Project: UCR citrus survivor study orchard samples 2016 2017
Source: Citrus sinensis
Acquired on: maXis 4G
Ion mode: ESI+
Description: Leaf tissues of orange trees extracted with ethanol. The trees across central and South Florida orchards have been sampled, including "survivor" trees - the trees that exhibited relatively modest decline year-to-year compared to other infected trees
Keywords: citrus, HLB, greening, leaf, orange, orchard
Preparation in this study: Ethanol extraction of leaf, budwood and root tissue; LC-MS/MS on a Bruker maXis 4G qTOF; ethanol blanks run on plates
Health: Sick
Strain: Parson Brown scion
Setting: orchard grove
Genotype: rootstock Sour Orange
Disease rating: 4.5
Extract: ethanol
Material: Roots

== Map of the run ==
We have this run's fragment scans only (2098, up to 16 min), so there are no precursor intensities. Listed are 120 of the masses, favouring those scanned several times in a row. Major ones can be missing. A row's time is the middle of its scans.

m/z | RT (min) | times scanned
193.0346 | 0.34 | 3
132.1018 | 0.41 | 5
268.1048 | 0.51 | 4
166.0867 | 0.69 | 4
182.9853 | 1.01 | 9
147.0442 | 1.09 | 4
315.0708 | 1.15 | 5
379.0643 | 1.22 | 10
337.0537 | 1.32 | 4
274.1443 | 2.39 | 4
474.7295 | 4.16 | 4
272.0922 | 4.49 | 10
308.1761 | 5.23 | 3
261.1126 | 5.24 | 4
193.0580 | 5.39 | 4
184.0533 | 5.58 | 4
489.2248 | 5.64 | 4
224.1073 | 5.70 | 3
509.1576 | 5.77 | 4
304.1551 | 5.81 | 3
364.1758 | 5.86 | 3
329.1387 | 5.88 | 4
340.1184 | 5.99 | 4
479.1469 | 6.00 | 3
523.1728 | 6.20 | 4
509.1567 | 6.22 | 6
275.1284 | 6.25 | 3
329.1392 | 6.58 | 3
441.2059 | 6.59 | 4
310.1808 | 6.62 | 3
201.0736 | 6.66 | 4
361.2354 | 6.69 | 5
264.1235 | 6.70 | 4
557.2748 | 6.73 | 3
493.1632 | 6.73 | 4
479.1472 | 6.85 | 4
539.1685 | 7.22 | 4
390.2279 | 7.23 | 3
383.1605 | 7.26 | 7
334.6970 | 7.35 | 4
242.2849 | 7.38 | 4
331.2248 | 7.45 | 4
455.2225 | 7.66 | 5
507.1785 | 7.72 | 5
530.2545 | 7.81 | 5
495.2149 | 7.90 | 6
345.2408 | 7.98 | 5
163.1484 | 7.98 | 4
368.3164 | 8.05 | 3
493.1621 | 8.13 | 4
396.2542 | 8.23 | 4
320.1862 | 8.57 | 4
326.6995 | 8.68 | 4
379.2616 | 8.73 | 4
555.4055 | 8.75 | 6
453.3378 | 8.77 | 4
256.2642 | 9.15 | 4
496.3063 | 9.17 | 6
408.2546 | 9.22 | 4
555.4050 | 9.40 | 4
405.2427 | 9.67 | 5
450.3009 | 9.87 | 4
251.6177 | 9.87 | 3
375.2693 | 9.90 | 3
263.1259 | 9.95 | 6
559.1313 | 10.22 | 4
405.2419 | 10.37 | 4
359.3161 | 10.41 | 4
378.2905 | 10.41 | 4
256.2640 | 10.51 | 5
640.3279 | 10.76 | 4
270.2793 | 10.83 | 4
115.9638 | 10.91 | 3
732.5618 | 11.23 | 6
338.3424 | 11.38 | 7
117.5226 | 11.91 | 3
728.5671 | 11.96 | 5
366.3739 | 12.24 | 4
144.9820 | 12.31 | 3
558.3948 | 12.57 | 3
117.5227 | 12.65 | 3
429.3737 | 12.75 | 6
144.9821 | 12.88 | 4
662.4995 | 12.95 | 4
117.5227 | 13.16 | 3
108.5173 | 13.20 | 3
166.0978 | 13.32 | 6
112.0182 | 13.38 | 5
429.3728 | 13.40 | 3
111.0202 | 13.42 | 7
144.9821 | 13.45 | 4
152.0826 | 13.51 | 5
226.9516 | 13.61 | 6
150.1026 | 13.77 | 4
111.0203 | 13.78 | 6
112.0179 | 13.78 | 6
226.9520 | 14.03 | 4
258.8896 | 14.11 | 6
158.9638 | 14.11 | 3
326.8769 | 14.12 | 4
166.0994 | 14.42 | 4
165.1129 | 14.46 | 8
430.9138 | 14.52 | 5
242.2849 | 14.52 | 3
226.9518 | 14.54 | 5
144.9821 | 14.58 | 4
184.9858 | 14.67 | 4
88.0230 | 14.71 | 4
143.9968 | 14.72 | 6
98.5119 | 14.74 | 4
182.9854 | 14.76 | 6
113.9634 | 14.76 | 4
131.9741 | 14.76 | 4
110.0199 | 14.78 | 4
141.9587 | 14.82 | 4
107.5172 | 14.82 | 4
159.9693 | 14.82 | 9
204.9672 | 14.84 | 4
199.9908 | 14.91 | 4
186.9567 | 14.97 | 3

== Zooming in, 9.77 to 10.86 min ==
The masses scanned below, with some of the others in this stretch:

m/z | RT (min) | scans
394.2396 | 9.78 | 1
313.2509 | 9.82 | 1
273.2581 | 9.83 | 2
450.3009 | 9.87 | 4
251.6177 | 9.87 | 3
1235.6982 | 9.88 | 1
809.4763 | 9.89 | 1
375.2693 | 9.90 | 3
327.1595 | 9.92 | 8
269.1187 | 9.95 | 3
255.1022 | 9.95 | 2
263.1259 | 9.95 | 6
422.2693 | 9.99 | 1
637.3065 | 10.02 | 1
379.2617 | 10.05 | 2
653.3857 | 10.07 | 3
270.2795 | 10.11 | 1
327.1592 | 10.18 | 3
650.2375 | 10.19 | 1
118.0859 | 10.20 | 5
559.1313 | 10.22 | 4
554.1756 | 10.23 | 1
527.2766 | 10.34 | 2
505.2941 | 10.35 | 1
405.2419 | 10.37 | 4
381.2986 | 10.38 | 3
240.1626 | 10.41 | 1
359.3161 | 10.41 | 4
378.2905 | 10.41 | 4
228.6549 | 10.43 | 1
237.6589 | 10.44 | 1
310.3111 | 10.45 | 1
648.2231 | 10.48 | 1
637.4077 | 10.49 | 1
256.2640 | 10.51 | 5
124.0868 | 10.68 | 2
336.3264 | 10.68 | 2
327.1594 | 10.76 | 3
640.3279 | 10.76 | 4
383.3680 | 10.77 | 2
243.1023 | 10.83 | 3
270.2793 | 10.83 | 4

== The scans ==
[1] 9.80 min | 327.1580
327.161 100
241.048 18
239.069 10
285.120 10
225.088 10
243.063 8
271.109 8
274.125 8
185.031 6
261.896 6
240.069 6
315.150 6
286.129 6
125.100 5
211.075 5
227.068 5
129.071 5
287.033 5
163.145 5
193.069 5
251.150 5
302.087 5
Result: Best ion formula, uncertain: C20H23O4+.

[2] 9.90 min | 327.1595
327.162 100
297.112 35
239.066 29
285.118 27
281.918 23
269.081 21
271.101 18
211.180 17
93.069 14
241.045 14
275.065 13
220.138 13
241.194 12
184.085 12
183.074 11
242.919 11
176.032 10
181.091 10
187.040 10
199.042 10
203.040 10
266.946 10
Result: Best ion formula, uncertain: C20H23O4+. Much of the strong signal is not assigned to this ion.

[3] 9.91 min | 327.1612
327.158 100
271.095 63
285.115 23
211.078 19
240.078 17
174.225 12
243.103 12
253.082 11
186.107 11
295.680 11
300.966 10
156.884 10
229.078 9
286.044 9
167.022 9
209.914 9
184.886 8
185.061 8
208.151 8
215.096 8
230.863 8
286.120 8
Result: Best ion formula, uncertain: C20H23O4+. This scan alone may not settle the call.

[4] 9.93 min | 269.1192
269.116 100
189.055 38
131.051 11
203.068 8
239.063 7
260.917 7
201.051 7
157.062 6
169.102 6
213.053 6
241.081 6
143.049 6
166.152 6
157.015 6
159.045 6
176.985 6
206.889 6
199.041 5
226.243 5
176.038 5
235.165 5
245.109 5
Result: Best ion formula, uncertain: C17H17O3+. This scan alone may not settle the call.

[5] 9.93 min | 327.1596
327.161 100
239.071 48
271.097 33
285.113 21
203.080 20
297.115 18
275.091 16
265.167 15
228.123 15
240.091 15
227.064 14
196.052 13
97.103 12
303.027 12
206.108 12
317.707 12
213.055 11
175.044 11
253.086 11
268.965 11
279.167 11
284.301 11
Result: Best ion formula, uncertain: C20H23O4+.

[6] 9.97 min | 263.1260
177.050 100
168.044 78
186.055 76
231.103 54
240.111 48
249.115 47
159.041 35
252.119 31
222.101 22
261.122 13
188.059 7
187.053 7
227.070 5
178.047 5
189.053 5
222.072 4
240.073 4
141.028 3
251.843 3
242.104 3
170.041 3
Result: Best ion formula, uncertain: C15H19O4+. This ion alone may not settle the call. Much of the strong signal is not assigned to this ion.

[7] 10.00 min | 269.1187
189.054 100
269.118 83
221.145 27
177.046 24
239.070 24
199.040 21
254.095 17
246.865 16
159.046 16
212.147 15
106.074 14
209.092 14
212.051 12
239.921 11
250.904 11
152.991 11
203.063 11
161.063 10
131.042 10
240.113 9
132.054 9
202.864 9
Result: Best ion formula, uncertain: C17H17O3+. This scan alone may not settle the call.

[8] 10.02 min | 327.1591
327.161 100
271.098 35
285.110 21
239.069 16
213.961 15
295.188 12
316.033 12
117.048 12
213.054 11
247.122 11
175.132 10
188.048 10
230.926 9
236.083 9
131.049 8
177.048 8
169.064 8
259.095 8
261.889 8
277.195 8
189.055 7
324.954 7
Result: Best ion formula, uncertain: C20H23O4+.

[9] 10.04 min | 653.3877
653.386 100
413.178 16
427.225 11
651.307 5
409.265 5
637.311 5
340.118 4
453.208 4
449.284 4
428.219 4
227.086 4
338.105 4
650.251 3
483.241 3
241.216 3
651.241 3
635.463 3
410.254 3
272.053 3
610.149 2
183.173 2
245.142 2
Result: Ion formula C33H58NaO11+; adduct and structure open. This scan alone may not settle the call.

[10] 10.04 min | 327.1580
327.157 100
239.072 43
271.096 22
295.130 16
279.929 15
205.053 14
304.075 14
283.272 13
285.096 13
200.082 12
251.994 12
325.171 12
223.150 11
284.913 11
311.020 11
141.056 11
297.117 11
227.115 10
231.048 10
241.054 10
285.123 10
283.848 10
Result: Best ion formula, uncertain: C20H23O4+. Much of the strong signal is not assigned to this ion.

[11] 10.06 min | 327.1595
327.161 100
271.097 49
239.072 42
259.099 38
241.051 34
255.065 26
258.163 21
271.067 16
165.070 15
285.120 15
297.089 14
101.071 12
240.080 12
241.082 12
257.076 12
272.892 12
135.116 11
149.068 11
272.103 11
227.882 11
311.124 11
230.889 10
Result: Best ion formula, uncertain: C20H23O4+.

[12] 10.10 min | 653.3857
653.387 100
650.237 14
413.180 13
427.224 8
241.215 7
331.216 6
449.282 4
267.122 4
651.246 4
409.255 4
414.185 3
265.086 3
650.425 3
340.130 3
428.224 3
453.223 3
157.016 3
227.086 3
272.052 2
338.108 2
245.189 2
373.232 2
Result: Best ion formula, uncertain: C33H58NaO11+. This scan alone may not settle the call.

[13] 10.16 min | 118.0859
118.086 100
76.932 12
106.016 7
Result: Ion formula C5H12NO2+; adduct and structure open. This scan alone may not settle the call.

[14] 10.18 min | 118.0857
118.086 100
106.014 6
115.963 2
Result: Ion formula C5H12NO2+; adduct and structure open. This scan alone may not settle the call.

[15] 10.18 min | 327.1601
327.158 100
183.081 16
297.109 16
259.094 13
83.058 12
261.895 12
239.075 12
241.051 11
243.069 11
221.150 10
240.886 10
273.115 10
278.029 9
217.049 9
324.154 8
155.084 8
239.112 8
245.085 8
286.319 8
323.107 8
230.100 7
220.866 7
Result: Best ion formula, uncertain: C20H23O4+.

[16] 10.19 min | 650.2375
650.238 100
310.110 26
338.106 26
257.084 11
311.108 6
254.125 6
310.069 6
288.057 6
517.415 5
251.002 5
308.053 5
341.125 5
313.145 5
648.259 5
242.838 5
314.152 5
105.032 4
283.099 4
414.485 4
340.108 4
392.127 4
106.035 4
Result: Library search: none. Tentative formulas, best first: C38H36NO9+, score 0.14.

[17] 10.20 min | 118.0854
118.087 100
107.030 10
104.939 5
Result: Best ion formula, uncertain: C5H12NO2+. This scan alone may not settle the call.

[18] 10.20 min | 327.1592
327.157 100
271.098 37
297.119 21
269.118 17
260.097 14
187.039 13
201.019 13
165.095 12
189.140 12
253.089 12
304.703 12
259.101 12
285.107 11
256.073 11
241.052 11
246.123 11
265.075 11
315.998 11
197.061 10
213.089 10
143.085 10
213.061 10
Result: C20H23O4+; most likely C20H22O4 as [M+H]+. No structure assigned.

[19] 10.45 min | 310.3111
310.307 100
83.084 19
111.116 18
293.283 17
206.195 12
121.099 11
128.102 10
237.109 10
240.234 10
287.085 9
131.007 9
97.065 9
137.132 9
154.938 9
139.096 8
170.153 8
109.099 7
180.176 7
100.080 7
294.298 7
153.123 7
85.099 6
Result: Likely the lipid FA 20:1 amide (C20H39NO, [M+H]+).

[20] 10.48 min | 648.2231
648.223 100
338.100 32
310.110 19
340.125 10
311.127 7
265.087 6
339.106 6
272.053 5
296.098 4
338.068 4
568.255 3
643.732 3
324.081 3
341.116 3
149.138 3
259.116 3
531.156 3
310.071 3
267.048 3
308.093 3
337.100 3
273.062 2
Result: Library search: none. Tentative formulas, best first: C38H34NO9+, score 0.27. Neutral losses: HPO3 to 568.255. Small ions: 149.138 C5H17N4O+.

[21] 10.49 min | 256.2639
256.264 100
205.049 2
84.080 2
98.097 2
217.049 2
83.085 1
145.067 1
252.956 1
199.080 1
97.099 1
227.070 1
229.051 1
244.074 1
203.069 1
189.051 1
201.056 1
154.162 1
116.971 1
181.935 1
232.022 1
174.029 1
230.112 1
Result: Best ion formula, uncertain: C16H34NO+.

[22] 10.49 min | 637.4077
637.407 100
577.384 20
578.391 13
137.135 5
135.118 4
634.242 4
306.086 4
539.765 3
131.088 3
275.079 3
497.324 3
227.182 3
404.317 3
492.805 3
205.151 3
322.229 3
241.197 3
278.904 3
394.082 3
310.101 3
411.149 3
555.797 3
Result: Best ion formula, uncertain: C37H58NaO7+.

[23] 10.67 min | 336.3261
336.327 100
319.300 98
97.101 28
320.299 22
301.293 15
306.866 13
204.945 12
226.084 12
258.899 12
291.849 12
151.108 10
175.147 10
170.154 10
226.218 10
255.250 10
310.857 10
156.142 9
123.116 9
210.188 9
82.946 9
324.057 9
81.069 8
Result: Best ion formula, uncertain: C22H42NO+.
Fragment ions:
81.069: C6H9+
97.101: C7H13+
123.116: C9H15+
170.154: C10H20NO+ loss of C12H22
175.147: C13H19+
226.218: C14H28NO+ loss of C8H14
319.300: C22H39O+ loss of NH3
336.327: C22H42NO+ precursor

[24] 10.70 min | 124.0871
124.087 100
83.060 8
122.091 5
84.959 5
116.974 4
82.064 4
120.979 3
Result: Best ion formula, uncertain: C6H10N3+.

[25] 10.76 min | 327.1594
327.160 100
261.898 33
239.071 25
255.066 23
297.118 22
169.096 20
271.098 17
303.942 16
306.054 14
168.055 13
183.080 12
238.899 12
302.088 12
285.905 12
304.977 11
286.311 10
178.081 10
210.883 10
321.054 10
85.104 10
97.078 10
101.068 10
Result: Best ion formula, uncertain: C20H23O4+.

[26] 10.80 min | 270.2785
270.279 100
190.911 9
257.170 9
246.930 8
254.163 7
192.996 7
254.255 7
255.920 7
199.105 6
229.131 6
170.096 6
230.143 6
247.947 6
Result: Ion formula C17H36NO+; adduct and structure open. This scan alone may not settle the call.

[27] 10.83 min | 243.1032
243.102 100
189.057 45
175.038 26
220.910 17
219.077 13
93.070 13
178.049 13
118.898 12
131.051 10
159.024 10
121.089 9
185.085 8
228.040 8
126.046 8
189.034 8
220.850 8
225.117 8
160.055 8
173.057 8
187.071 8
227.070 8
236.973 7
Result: Ion formula C15H15O3+; adduct and structure open. This scan alone may not settle the call.

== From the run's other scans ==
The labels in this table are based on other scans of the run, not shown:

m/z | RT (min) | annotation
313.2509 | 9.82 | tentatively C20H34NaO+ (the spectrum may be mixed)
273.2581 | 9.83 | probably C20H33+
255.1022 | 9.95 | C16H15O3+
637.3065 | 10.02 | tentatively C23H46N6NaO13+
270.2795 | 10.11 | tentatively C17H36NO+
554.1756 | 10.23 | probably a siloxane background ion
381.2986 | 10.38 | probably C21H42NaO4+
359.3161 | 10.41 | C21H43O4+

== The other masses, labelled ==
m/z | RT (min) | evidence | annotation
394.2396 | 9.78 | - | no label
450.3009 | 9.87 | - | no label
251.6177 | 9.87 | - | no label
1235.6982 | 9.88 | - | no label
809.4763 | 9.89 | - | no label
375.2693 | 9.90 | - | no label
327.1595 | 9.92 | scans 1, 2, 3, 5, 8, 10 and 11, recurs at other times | tentatively C20H23O4+ (perhaps background, or a peak's tail)
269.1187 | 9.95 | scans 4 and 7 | tentatively C17H17O3+
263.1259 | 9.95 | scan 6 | tentatively C15H19O4+ (the spectrum may be mixed)
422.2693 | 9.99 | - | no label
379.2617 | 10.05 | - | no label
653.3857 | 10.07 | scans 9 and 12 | probably C33H58NaO11+
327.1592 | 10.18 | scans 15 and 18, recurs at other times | probably C20H22O4 [M+H]+ (perhaps background, or a peak's tail)
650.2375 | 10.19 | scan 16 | no label
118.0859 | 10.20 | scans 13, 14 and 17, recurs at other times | probably C5H12NO2+ (perhaps background, or a peak's tail)
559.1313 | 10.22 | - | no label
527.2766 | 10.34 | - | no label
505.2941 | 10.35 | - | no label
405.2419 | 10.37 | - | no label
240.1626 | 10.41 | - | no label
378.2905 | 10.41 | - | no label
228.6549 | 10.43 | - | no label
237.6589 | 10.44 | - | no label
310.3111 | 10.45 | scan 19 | likely FA 20:1 amide, C20H39NO [M+H]+
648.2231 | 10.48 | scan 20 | no label
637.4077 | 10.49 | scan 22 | tentatively C37H58NaO7+
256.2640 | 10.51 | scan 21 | tentatively C16H34NO+
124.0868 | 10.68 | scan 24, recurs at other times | tentatively C6H10N3+ (perhaps background, or a peak's tail)
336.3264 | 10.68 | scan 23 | tentatively C22H42NO+
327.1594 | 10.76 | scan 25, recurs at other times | tentatively C20H23O4+ (perhaps background, or a peak's tail)
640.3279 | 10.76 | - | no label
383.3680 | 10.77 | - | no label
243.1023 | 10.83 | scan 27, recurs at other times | probably C15H15O3+ (perhaps background, or a peak's tail)
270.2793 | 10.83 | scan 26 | probably C17H36NO+